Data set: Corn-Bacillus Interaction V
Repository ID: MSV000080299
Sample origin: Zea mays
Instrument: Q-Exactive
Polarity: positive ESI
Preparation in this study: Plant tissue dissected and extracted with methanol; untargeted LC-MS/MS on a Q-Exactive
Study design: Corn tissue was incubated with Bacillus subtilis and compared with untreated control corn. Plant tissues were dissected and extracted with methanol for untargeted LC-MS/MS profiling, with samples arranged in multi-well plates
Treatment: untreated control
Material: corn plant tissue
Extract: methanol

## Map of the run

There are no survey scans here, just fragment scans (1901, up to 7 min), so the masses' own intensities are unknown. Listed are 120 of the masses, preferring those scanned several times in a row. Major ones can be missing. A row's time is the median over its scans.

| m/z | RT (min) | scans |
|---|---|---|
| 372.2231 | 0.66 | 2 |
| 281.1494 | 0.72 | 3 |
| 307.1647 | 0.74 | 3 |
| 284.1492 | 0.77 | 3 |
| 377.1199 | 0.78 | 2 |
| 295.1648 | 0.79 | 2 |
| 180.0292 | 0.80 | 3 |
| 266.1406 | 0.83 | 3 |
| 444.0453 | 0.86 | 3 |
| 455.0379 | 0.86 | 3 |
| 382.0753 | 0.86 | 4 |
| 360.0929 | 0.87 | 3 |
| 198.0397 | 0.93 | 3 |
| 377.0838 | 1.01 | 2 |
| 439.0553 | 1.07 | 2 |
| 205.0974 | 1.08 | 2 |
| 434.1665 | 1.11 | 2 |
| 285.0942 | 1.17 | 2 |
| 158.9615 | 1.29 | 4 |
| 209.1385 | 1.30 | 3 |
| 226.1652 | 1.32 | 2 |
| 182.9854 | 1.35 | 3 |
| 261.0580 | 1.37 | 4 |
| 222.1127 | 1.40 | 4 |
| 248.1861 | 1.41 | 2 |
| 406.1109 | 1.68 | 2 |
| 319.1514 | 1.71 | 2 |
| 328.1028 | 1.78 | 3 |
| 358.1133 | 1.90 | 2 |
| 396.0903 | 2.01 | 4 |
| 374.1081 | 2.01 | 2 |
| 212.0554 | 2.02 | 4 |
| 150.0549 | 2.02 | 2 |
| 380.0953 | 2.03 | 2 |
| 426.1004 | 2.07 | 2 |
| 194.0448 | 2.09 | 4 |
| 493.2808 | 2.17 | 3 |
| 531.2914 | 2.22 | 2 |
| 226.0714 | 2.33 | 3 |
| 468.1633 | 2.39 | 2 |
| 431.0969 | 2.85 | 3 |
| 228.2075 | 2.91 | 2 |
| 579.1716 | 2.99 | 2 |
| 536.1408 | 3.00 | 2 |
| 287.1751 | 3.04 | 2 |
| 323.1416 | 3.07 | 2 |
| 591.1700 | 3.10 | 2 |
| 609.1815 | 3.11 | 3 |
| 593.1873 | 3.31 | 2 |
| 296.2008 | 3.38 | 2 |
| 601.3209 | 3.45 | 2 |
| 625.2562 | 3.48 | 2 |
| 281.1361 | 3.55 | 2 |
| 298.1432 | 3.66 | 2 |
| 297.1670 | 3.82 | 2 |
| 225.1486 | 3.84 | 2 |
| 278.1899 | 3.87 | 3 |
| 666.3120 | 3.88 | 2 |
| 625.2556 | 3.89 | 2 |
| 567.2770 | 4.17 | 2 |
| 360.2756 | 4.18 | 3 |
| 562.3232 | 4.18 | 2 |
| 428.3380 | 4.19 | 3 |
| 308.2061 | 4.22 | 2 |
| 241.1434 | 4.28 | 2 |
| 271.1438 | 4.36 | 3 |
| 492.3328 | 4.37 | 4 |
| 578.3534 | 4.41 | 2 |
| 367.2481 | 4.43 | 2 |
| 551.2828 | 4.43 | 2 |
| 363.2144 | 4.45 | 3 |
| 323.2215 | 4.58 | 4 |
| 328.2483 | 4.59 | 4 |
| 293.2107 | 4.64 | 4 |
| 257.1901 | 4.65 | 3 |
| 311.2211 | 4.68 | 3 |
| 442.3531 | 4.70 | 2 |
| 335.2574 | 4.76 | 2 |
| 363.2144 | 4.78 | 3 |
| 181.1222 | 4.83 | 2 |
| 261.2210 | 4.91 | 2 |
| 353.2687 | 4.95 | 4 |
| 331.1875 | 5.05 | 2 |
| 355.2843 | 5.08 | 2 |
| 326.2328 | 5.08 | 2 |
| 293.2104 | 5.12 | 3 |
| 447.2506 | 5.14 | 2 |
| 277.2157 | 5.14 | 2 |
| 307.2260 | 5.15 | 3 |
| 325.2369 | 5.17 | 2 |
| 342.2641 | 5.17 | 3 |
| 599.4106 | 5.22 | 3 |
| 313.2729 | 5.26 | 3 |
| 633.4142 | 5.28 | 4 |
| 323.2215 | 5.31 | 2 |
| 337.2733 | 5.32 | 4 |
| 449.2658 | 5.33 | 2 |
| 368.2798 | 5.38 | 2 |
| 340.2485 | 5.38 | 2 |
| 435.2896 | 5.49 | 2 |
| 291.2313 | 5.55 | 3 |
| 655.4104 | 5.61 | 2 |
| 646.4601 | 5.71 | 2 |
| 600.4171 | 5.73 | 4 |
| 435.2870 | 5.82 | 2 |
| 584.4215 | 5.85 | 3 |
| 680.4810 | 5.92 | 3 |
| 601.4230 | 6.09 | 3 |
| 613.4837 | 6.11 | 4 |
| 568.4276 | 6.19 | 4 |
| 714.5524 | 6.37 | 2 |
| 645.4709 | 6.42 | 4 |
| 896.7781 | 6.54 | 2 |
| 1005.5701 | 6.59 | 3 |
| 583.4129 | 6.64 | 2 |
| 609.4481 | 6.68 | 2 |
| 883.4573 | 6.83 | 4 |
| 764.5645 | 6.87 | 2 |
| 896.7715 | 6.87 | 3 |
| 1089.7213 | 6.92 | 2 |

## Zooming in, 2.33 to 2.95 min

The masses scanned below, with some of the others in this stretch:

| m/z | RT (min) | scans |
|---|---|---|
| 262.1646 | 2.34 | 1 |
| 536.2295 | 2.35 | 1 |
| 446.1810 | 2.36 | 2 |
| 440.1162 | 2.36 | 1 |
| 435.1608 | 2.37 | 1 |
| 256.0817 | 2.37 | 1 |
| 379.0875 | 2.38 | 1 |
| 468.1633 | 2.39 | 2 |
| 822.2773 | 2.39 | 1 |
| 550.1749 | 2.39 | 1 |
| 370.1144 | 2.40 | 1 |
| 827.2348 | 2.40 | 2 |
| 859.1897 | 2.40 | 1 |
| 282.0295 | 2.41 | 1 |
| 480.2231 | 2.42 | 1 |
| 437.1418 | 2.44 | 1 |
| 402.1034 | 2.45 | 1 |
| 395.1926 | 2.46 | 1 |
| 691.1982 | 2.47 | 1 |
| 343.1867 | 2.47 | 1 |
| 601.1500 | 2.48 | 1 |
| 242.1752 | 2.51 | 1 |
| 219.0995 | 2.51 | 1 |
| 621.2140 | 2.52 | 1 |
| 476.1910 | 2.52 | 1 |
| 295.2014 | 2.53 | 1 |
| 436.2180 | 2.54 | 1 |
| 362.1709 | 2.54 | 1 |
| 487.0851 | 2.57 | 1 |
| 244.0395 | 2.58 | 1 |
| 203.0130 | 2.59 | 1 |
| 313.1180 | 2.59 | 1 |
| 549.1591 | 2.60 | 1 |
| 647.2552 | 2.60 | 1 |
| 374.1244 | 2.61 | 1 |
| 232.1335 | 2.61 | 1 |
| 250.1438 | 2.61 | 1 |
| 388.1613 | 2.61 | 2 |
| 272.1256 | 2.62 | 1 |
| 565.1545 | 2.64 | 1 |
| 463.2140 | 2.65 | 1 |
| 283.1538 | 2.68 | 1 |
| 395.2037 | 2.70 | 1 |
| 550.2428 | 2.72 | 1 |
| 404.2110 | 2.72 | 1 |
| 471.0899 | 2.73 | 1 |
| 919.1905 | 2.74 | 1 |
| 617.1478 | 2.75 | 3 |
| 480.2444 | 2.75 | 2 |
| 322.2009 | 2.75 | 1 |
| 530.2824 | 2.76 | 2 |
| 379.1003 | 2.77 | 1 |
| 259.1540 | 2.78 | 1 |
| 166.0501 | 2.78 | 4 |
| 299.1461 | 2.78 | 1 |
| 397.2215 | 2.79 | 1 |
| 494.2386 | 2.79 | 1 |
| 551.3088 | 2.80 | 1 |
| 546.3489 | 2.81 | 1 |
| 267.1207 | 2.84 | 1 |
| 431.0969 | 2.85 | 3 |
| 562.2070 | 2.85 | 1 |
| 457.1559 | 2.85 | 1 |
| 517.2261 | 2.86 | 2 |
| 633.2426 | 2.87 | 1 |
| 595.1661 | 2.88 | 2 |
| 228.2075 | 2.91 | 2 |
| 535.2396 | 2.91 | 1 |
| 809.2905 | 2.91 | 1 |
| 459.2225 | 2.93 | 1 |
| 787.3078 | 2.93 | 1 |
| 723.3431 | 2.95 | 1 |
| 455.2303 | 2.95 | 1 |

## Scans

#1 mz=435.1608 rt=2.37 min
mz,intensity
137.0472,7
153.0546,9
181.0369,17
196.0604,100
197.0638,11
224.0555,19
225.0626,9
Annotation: Likely formula C17H23NO11 ([M+NH4]+, ion C17H27N2O11+).
Peak formulas, by exact mass:
153.0546 = C8H9O3+
181.0369 = C8H7NO4+•
196.0604 = C9H10NO4+
224.0555 = C10H10NO5+
Chance of each structure for C17H23NO11 [M+NH4]+:
HDM2BOA-glucoside, COc1ccc2c(c1OC)OC(OC1OC(CO)C(O)C(O)C1O)C(=O)N2OC: 48%
not listed: 52%

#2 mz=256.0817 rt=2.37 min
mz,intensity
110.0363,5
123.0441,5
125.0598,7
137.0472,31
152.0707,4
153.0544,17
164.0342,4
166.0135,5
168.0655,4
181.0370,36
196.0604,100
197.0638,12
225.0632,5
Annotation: Likely formula C11H13NO6 ([M+H]+, ion C11H14NO6+).
Peak formulas, by exact mass:
123.0441 = C7H7O2+
125.0598 = C7H9O2+
137.0472 = C7H7NO2+•
152.0707 = C8H10NO2+
153.0544 = C8H9O3+
164.0342 = C8H6NO3+ loss of C3H8O3
166.0135 = C7H4NO4+ loss of C4H10O2
168.0655 = C8H10NO3+ loss of C3H4O3
181.0370 = C8H7NO4+•
196.0604 = C9H10NO4+ loss of C2H4O2

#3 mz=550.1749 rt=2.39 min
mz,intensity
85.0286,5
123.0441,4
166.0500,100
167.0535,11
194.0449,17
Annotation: The ion is C22H32NO15+.
Peak formulas, by exact mass:
85.0286 = C4H5O2+
123.0441 = C7H7O2+
166.0500 = C8H8NO3+
194.0449 = C9H8NO4+

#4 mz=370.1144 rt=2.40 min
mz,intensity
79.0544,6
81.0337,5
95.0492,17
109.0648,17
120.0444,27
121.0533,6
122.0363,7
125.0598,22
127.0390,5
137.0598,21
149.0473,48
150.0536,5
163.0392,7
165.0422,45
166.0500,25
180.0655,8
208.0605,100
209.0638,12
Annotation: Likely formula C16H19NO9 ([M+H]+, ion C16H20NO9+).
Peak formulas, by exact mass:
79.0544 = C6H7+
81.0337 = C5H5O+
95.0492 = C6H7O+
109.0648 = C7H9O+
120.0444 = C7H6NO+
125.0598 = C7H9O2+
127.0390 = C6H7O3+
137.0598 = C8H9O2+
149.0473 = C8H7NO2+•
163.0392 = C9H7O3+
165.0422 = C8H7NO3+•
166.0500 = C8H8NO3+
180.0655 = C9H10NO3+
208.0605 = C10H10NO4+

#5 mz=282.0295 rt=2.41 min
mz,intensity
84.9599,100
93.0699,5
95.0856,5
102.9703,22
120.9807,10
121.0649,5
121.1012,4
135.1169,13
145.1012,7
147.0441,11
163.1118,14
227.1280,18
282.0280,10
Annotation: Likely inorganic or metal-containing ion.

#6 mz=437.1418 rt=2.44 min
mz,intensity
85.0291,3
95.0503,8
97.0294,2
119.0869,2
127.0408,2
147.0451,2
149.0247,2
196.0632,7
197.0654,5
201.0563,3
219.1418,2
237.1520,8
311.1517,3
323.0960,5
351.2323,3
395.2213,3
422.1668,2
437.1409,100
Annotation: Low-mass fragments fit 97.0294 C5H5O2+, 85.0291 C4H5O2+.

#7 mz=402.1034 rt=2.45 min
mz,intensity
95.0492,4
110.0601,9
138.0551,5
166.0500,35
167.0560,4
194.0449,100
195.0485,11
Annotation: Likely formula C16H19NO11 ([M+H]+, ion C16H20NO11+).
Peak formulas, by exact mass:
95.0492 = C6H7O+
110.0601 = C6H8NO+
138.0551 = C7H8NO2+
166.0500 = C8H8NO3+
194.0449 = C9H8NO4+

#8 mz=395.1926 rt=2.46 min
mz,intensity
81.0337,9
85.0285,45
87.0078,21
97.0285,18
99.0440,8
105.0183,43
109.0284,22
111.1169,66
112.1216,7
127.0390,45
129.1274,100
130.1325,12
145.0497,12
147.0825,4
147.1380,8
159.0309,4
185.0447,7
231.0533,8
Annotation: Likely formula C17H30O10 ([M+H]+, ion C17H31O10+). Likely class: Fatty Acyls.
Peak formulas, by exact mass:
81.0337 = C5H5O+
85.0285 = C4H5O2+
87.0078 = C3H3O3+
97.0285 = C5H5O2+
99.0440 = C5H7O2+
105.0183 = C3H5O4+
109.0284 = C6H5O2+
111.1169 = C8H15+
127.0390 = C6H7O3+
129.1274 = C8H17O+
145.0497 = C6H9O4+
147.1380 = C8H19O2+
185.0447 = C8H9O5+

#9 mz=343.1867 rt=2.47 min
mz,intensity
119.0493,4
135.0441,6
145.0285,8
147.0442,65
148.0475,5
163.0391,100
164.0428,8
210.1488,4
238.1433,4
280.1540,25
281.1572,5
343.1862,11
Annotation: Candidate ion formulas, none certain: C16H27N2O6+, score 0.36.

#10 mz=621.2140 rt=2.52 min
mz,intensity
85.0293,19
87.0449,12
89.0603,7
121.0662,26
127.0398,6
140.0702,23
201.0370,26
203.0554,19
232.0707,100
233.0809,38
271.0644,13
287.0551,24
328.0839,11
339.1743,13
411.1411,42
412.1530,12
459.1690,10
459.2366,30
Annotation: Likely formula C28H38O14 ([M+Na]+, ion C28H38NaO14+).
Peak formulas, by exact mass:
85.0293 = C4H5O2+
87.0449 = C4H7O2+
89.0603 = C4H9O2+
127.0398 = C6H7O3+
201.0370 = C6H10NaO6+
203.0554 = C8H11O6+
232.0707 = C11H13NaO4+•
233.0809 = C13H13O4+
271.0644 = C8H15O10+
287.0551 = C15H11O6+
339.1743 = C25H23O+
411.1411 = C21H24NaO7+
Chance of each structure for C28H38O14 [M+Na]+:
COc1cc(C(OC2OC(CO)C(O)C(O)C2O)C(CO)Oc2c(OC)cc(C=CCO)cc2OC)cc(OC)c1O: 9%
COc1cc(C(O)C(COC2OC(CO)C(O)C(O)C2O)Oc2c(OC)cc(CC=CO)cc2OC)cc(OC)c1O: 7%
not listed: 84%

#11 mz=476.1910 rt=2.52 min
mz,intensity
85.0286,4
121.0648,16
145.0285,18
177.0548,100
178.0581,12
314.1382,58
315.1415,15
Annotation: Likely formula C24H29NO9 ([M+H]+, ion C24H30NO9+).
Peak formulas, by exact mass:
85.0286 = C4H5O2+
121.0648 = C8H9O+
145.0285 = C9H5O2+
177.0548 = C10H9O3+
314.1382 = C18H20NO4+
Chance of each structure for C24H29NO9 [M+H]+:
COc1cc(C=CC(=O)NCCc2ccc(O)cc2)ccc1OC1OC(CO)C(O)C(O)C1O: 47%
N-feruloyl tyramine-4-O-glucoside, COc1cc(C=CC(=O)NCCc2ccc(OC3OC(CO)C(O)C(O)C3O)cc2)ccc1O: 30%
not listed: 23%

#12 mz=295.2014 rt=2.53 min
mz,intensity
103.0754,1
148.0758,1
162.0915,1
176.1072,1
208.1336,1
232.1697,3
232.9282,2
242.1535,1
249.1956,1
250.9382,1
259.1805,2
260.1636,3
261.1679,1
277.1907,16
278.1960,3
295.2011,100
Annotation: Formula C16H26N2O3 ([M+H]+), rings plus double bonds: 5. No structure assigned.
Peak formulas, by exact mass:
103.0754 = C5H11O2+
148.0758 = C9H10NO+
162.0915 = C10H12NO+
176.1072 = C11H14NO+
208.1336 = C12H18NO2+ loss of C4H9NO
232.1697 = C15H22NO+ loss of CH5NO2
242.1535 = C16H20NO+ loss of 2 H2O + NH3
249.1956 = C15H25N2O+ loss of CH2O2
259.1805 = C16H23N2O+ loss of 2 H2O
260.1636 = C16H22NO2+ loss of H2O + NH3
277.1907 = C16H25N2O2+ loss of H2O
295.2011 = C16H27N2O3+ precursor

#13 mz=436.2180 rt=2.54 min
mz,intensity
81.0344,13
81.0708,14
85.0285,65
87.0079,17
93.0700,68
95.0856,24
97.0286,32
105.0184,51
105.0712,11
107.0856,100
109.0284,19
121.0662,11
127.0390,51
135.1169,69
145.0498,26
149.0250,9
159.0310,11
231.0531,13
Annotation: Candidate ion formulas, none certain: C19H34NO10+, score 0.58. Under C19H34NO10+: peaks explained: 145.0498 C6H9O4+, 135.1169 C10H15+, 127.0390 C6H7O3+, 109.0284 C6H5O2+, 107.0856 C8H11+, 105.0184 C3H5O4+, 97.0286 C5H5O2+, 95.0856 C7H11+, 93.0700 C7H9+, 87.0079 C3H3O3+, 85.0285 C4H5O2+, 81.0708 C6H9+, 81.0344 C5H5O+.

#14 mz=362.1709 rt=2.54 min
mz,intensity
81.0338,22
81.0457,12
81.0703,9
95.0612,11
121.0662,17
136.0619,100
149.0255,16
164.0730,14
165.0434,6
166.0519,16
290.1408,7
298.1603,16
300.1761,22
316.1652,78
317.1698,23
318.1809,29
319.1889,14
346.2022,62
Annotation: Losses from the precursor: CO2 to 318.1809, CH2O2 to 316.1652. Low-mass fragments fit 95.0612 C5H7N2+, 81.0703 C6H9+, 81.0457 C4H5N2+, 81.0338 C5H5O+.

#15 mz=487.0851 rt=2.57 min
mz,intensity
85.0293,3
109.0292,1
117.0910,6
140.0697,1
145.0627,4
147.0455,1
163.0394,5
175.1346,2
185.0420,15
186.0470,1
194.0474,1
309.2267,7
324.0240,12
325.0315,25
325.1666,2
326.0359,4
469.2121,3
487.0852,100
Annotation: [M+Na]+ of C21H20O12: Hyperoside, O=c1c(OC2OC(CO)C(O)C(O)C2O)c(-c2ccc(O)c(O)c2)oc2cc(O)cc(O)c12, or an isomer much like it.
Peak formulas, by exact mass:
85.0293 = C4H5O2+
109.0292 = C6H5O2+
117.0910 = C6H13O2+
145.0627 = C8H10NaO+
163.0394 = C9H7O3+
185.0420 = C6H10NaO5+
324.0240 = C15H9NaO7+•
325.0315 = C15H10NaO7+
487.0852 = C21H20NaO12+ precursor

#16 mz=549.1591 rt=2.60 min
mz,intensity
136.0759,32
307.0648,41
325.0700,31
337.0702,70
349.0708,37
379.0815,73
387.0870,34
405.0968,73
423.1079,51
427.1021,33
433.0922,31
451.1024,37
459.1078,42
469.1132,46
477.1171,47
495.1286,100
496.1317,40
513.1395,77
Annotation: Likely formula C26H28O13 ([M+H]+, ion C26H29O13+).
Peak formulas, by exact mass:
307.0648 = C11H15O10+
325.0700 = C18H13O6+
337.0702 = C19H13O6+
387.0870 = C23H15O6+
405.0968 = C23H17O7+
423.1079 = C23H19O8+
427.1021 = C22H19O9+
433.0922 = C24H17O8+
451.1024 = C24H19O9+
459.1078 = C26H19O8+
469.1132 = C24H21O10+
477.1171 = C26H21O9+
495.1286 = C26H23O10+ loss of 3 H2O
513.1395 = C26H25O11+ loss of 2 H2O
Chance of each structure for C26H28O13 [M+H]+:
CC1OC(c2c(O)c(C3OCC(O)C(O)C3O)c3oc(-c4ccc(O)cc4)cc(=O)c3c2O)C(O)C(O)C1O (in silico): 8%
CC1OC(c2c(O)c(C3OCC(O)C(O)C3O)c(O)c3c(=O)cc(-c4ccc(O)cc4)oc23)C(O)C(O)C1O (in silico): 4%
not listed: 88%

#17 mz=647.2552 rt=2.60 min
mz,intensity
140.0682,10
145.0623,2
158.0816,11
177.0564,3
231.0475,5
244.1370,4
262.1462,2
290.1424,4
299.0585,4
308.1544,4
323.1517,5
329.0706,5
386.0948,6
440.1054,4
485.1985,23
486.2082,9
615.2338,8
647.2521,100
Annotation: Best ion formula, uncertain: C27H44NaO16+. A better scan would help confirm this.

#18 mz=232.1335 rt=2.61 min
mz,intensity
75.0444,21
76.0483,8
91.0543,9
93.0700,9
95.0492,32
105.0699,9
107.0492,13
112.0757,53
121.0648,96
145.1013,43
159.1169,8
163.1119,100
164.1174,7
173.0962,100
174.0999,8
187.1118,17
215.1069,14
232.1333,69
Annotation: The ion is C14H18NO2+.
Peak formulas, by exact mass:
75.0444 = C3H7O2+
91.0543 = C7H7+
93.0700 = C7H9+
95.0492 = C6H7O+
105.0699 = C8H9+
107.0492 = C7H7O+
112.0757 = C6H10NO+
121.0648 = C8H9O+
145.1013 = C11H13+ loss of C3H5NO2
159.1169 = C12H15+ loss of C2H3NO2
163.1119 = C11H15O+ loss of C3H3NO
173.0962 = C12H13O+ loss of C2H5NO
187.1118 = C13H15O+ loss of CH3NO
215.1069 = C14H15O2+ loss of NH3
232.1333 = C14H18NO2+ precursor

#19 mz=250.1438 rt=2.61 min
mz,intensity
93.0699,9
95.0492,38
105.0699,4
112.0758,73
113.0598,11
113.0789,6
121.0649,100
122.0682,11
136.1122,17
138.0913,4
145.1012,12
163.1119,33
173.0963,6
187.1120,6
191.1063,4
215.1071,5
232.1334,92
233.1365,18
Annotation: The ion is C14H20NO3+.
Peak formulas, by exact mass:
93.0699 = C7H9+
95.0492 = C6H7O+
105.0699 = C8H9+
112.0758 = C6H10NO+
113.0598 = C6H9O2+
121.0649 = C8H9O+
136.1122 = C9H14N+
138.0913 = C8H12NO+
145.1012 = C11H13+
163.1119 = C11H15O+ loss of C3H5NO2
173.0963 = C12H13O+ loss of C2H7NO2
187.1120 = C13H15O+ loss of CH5NO2
191.1063 = C12H15O2+ loss of C2H5NO
215.1071 = C14H15O2+ loss of H2O + NH3
232.1334 = C14H18NO2+ loss of H2O

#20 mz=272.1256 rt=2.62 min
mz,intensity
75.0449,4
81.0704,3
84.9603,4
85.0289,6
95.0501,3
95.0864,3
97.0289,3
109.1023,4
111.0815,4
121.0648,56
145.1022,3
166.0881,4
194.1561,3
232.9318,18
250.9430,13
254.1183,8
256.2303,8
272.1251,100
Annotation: Likely formula C14H19NO3 ([M+Na]+, ion C14H19NNaO3+).
Peak formulas, by exact mass:
75.0449 = C3H7O2+
81.0704 = C6H9+
85.0289 = C4H5O2+
95.0501 = C6H7O+
95.0864 = C7H11+
97.0289 = C5H5O2+
121.0648 = C8H9O+
145.1022 = C11H13+
272.1251 = C14H19NNaO3+ precursor

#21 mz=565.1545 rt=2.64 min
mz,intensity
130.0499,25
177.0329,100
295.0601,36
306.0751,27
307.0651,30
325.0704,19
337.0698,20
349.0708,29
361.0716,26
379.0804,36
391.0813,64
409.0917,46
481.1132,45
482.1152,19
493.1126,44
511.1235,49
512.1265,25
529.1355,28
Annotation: Likely formula C26H28O14 ([M+H]+, ion C26H29O14+).
Peak formulas, by exact mass:
295.0601 = C17H11O5+
306.0751 = C15H14O7+•
307.0651 = C11H15O10+
325.0704 = C18H13O6+
337.0698 = C19H13O6+
481.1132 = C25H21O10+
493.1126 = C26H21O10+
511.1235 = C26H23O11+ loss of 3 H2O
529.1355 = C26H25O12+ loss of 2 H2O
Chance of each structure for C26H28O14 [M+H]+:
Schaftoside, O=c1cc(-c2ccc(O)cc2)oc2c(C3OCC(O)C(O)C3O)c(O)c(C3OC(CO)C(O)C(O)C3O)c(O)c12: 9%
Isoschaftoside, O=c1cc(-c2ccc(O)cc2)oc2c(C3OC(CO)C(O)C(O)C3O)c(O)c(C3OCC(O)C(O)C3O)c(O)c12: 8%
O=c1cc(-c2ccc(O)cc2)oc2c(C3OC(CO)C(O)C(O)C3O)c(O)c(C3OC(CO)C(O)C3O)c(O)c12: 4%
not listed: 79%

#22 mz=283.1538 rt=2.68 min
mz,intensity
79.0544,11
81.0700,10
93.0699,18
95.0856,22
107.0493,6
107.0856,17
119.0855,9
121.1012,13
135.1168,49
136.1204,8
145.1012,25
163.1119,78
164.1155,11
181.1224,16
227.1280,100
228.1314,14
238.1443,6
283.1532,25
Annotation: Likely formula C15H22O5 ([M+H]+, ion C15H23O5+).
Peak formulas, by exact mass:
79.0544 = C6H7+
81.0700 = C6H9+
93.0699 = C7H9+
95.0856 = C7H11+
107.0493 = C7H7O+
107.0856 = C8H11+
119.0855 = C9H11+
135.1168 = C10H15+
145.1012 = C11H13+
163.1119 = C11H15O+
181.1224 = C11H17O2+
227.1280 = C12H19O4+ loss of C3H4O
283.1532 = C15H23O5+ precursor

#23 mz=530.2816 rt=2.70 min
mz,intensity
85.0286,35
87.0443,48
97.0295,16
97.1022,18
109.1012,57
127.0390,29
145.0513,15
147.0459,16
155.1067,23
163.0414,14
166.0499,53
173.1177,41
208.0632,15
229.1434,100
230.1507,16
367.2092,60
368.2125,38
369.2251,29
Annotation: Low-mass fragments fit 173.1177 C9H17O3+, 109.1012 C8H13+, 97.1022 C7H13+, 87.0443 C4H7O2+, 85.0286 C4H5O2+.

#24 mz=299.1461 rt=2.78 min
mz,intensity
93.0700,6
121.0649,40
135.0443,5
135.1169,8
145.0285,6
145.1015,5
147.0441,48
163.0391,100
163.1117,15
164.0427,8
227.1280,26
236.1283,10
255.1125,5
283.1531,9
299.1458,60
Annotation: Low-mass fragments fit 135.1169 C10H15+, 93.0700 C7H9+.

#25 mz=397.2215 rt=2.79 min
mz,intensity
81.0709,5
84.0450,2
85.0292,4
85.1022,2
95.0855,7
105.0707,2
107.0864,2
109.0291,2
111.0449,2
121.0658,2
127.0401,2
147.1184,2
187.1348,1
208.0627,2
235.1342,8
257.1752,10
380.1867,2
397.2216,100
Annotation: Low-mass fragments fit 121.0658 C8H9O+, 111.0449 C6H7O2+, 109.0291 C6H5O2+, 107.0864 C8H11+, 105.0707 C8H9+, 95.0855 C7H11+, 85.1022 C6H13+, 85.0292 C4H5O2+, 84.0450 C4H6NO+, 81.0709 C6H9+. Often a marker: 84.0450 (glutamate or glutamine fragment); isomers are possible.

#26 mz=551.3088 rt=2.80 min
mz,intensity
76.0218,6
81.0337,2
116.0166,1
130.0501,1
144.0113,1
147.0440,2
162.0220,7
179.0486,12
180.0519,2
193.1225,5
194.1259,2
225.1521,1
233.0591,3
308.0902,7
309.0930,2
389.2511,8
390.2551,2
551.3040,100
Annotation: Low-mass fragments fit 130.0501 C5H8NO3+, 81.0337 C5H5O+.

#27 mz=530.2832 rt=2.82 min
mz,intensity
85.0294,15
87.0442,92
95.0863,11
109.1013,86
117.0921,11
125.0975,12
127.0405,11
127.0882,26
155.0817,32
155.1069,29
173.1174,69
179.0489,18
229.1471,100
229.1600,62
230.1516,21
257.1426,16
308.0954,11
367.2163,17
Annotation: Low-mass fragments fit 109.1013 C8H13+, 95.0863 C7H11+, 87.0442 C4H7O2+, 85.0294 C4H5O2+.

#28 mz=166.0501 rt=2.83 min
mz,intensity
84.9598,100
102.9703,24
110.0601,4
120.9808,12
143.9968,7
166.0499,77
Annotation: Reads as calcium adduct ion (CaC2H12N3O3+).

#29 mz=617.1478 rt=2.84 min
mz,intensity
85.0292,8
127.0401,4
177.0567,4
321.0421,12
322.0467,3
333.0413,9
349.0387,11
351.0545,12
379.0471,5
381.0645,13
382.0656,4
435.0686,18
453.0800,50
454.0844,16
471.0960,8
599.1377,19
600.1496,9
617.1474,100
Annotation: Likely 2''-O-rhamnosylisoorietin, CC1OC(OC2C(c3c(O)cc4oc(-c5ccc(O)c(O)c5)cc(=O)c4c3O)OC(CO)C(O)C2O)C(O)C(O)C1O or a close isomer (C27H30O15, [M+Na]+).
Peak formulas, by exact mass:
85.0292 = C4H5O2+
321.0421 = C9H14NaO11+
379.0471 = C11H16NaO13+
435.0686 = C21H16NaO9+
453.0800 = C21H18NaO10+
599.1377 = C27H28NaO14+ loss of H2O
617.1474 = C27H30NaO15+ precursor
Chance of each structure for C27H30O15 [M+Na]+:
2''-O-rhamnosylisoorietin, CC1OC(OC2C(c3c(O)cc4oc(-c5ccc(O)c(O)c5)cc(=O)c4c3O)OC(CO)C(O)C2O)C(O)C(O)C1O: 31%
Orientin 2''-O-rhamnoside, CC1OC(OC2C(c3c(O)cc(O)c4c(=O)cc(-c5ccc(O)c(O)c5)oc34)OC(CO)C(O)C2O)C(O)C(O)C1O: 4%
not listed: 65%

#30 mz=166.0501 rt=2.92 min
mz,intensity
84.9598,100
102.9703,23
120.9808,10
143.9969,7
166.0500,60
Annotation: Reads as calcium adduct ion (CaC2H12N3O3+).

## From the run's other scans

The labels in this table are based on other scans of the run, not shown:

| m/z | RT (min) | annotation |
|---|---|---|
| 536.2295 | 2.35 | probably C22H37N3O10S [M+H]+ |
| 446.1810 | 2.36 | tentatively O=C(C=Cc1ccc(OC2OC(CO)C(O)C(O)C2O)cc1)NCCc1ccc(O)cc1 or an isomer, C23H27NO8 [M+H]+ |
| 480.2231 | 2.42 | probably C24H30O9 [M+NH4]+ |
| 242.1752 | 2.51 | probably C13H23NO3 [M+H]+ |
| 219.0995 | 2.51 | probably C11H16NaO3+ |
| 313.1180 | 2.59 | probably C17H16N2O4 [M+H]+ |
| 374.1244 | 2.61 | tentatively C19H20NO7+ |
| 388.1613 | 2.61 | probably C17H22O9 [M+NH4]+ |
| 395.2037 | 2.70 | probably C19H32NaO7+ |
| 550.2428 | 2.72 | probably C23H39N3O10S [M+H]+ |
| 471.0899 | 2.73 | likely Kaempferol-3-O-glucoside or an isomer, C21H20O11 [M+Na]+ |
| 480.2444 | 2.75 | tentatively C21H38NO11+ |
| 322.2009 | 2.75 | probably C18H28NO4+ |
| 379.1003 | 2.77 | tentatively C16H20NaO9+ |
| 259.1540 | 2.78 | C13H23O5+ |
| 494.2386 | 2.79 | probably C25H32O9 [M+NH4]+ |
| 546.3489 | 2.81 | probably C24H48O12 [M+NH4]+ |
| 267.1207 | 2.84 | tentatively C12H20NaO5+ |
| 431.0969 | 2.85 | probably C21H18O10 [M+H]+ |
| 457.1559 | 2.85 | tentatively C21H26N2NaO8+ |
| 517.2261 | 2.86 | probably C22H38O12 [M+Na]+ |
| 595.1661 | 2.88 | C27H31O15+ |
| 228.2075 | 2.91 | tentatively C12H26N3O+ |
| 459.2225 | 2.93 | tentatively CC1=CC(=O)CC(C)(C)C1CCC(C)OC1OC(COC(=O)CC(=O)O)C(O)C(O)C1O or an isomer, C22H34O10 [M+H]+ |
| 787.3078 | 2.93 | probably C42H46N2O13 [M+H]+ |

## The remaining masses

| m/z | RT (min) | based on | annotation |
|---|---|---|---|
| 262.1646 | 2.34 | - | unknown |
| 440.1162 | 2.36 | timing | probably [M+Na]+ of the molecule that gives 435.1608 (C17H23NO11) |
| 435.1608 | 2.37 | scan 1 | probably C17H23NO11 [M+NH4]+ |
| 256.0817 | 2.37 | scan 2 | probably C11H13NO6 [M+H]+ |
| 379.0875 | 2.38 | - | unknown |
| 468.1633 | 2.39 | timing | probably [M+Na]+ of the molecule that gives 446.1810 (C23H27NO8) |
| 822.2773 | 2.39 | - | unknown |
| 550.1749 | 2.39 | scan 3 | C22H32NO15+ |
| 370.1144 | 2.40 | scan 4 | probably C16H19NO9 [M+H]+ |
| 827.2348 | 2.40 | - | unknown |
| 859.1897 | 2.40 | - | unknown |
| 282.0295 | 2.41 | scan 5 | probably an inorganic or metal-containing ion |
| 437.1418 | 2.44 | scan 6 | unknown |
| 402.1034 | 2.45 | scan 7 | probably C16H19NO11 [M+H]+ |
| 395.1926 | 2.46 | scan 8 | probably C17H30O10 [M+H]+ |
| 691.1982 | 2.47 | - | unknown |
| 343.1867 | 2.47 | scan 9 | unknown |
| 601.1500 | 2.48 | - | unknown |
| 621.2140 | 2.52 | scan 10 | probably C28H38O14 [M+Na]+ |
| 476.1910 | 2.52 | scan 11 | probably C24H29NO9 [M+H]+ |
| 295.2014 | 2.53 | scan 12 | probably C16H26N2O3 [M+H]+ |
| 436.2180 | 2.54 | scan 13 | unknown |
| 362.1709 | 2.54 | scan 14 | unknown |
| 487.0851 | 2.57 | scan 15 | Hyperoside or an isomer, C21H20O12 [M+Na]+ |
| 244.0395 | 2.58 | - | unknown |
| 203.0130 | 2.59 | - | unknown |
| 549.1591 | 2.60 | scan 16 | probably C26H28O13 [M+H]+ |
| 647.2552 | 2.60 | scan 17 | tentatively C27H44NaO16+ |
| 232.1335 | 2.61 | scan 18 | C14H18NO2+ |
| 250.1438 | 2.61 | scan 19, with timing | probably [M+H]+ of the molecule that gives 272.1256 (C14H19NO3) |
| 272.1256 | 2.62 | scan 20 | probably C14H19NO3 [M+Na]+ |
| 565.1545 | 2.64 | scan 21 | probably C26H28O14 [M+H]+ |
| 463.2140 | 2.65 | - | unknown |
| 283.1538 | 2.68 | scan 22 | probably C15H22O5 [M+H]+ |
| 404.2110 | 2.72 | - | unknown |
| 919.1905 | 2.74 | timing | probably [2M+Na]+ of the molecule that gives 471.0899 (likely Kaempferol-3-O-glucoside or an isomer) |
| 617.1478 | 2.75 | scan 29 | likely 2''-O-rhamnosylisoorietin or an isomer, C27H30O15 [M+Na]+ |
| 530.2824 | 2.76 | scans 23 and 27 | unknown |
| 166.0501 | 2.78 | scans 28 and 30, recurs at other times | probably a calcium adduct ion (perhaps background, or a peak's tail) |
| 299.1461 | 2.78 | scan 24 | unknown |
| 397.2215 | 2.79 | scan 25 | unknown |
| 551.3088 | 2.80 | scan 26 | unknown |
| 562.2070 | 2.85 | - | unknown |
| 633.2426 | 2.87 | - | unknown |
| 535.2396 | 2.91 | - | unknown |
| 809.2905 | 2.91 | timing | probably [M+Na]+ of the molecule that gives 787.3078 (C42H46N2O13) |
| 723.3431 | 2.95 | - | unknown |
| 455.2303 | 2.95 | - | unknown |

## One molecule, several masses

- At 2.36 min, 2 masses probably come from one molecule, tentatively O=C(C=Cc1ccc(OC2OC(CO)C(O)C(O)C2O)cc1)NCCc1ccc(O)cc1 or an isomer (C23H27NO8): 446.1810 [M+H]+ and 468.1633 [M+Na]+.
- At 2.37 min, 2 masses probably come from one molecule, C17H23NO11: 435.1608 [M+NH4]+ and 440.1162 [M+Na]+.
- At 2.62 min, 2 masses probably come from one molecule, C14H19NO3: 272.1256 [M+Na]+ and 250.1438 [M+H]+.
- At 2.73 min, 2 masses probably come from one molecule, likely Kaempferol-3-O-glucoside or an isomer (C21H20O11): 471.0899 [M+Na]+ and 919.1905 [2M+Na]+.
- At 2.93 min, 2 masses probably come from one molecule, C42H46N2O13: 787.3078 [M+H]+ and 809.2905 [M+Na]+.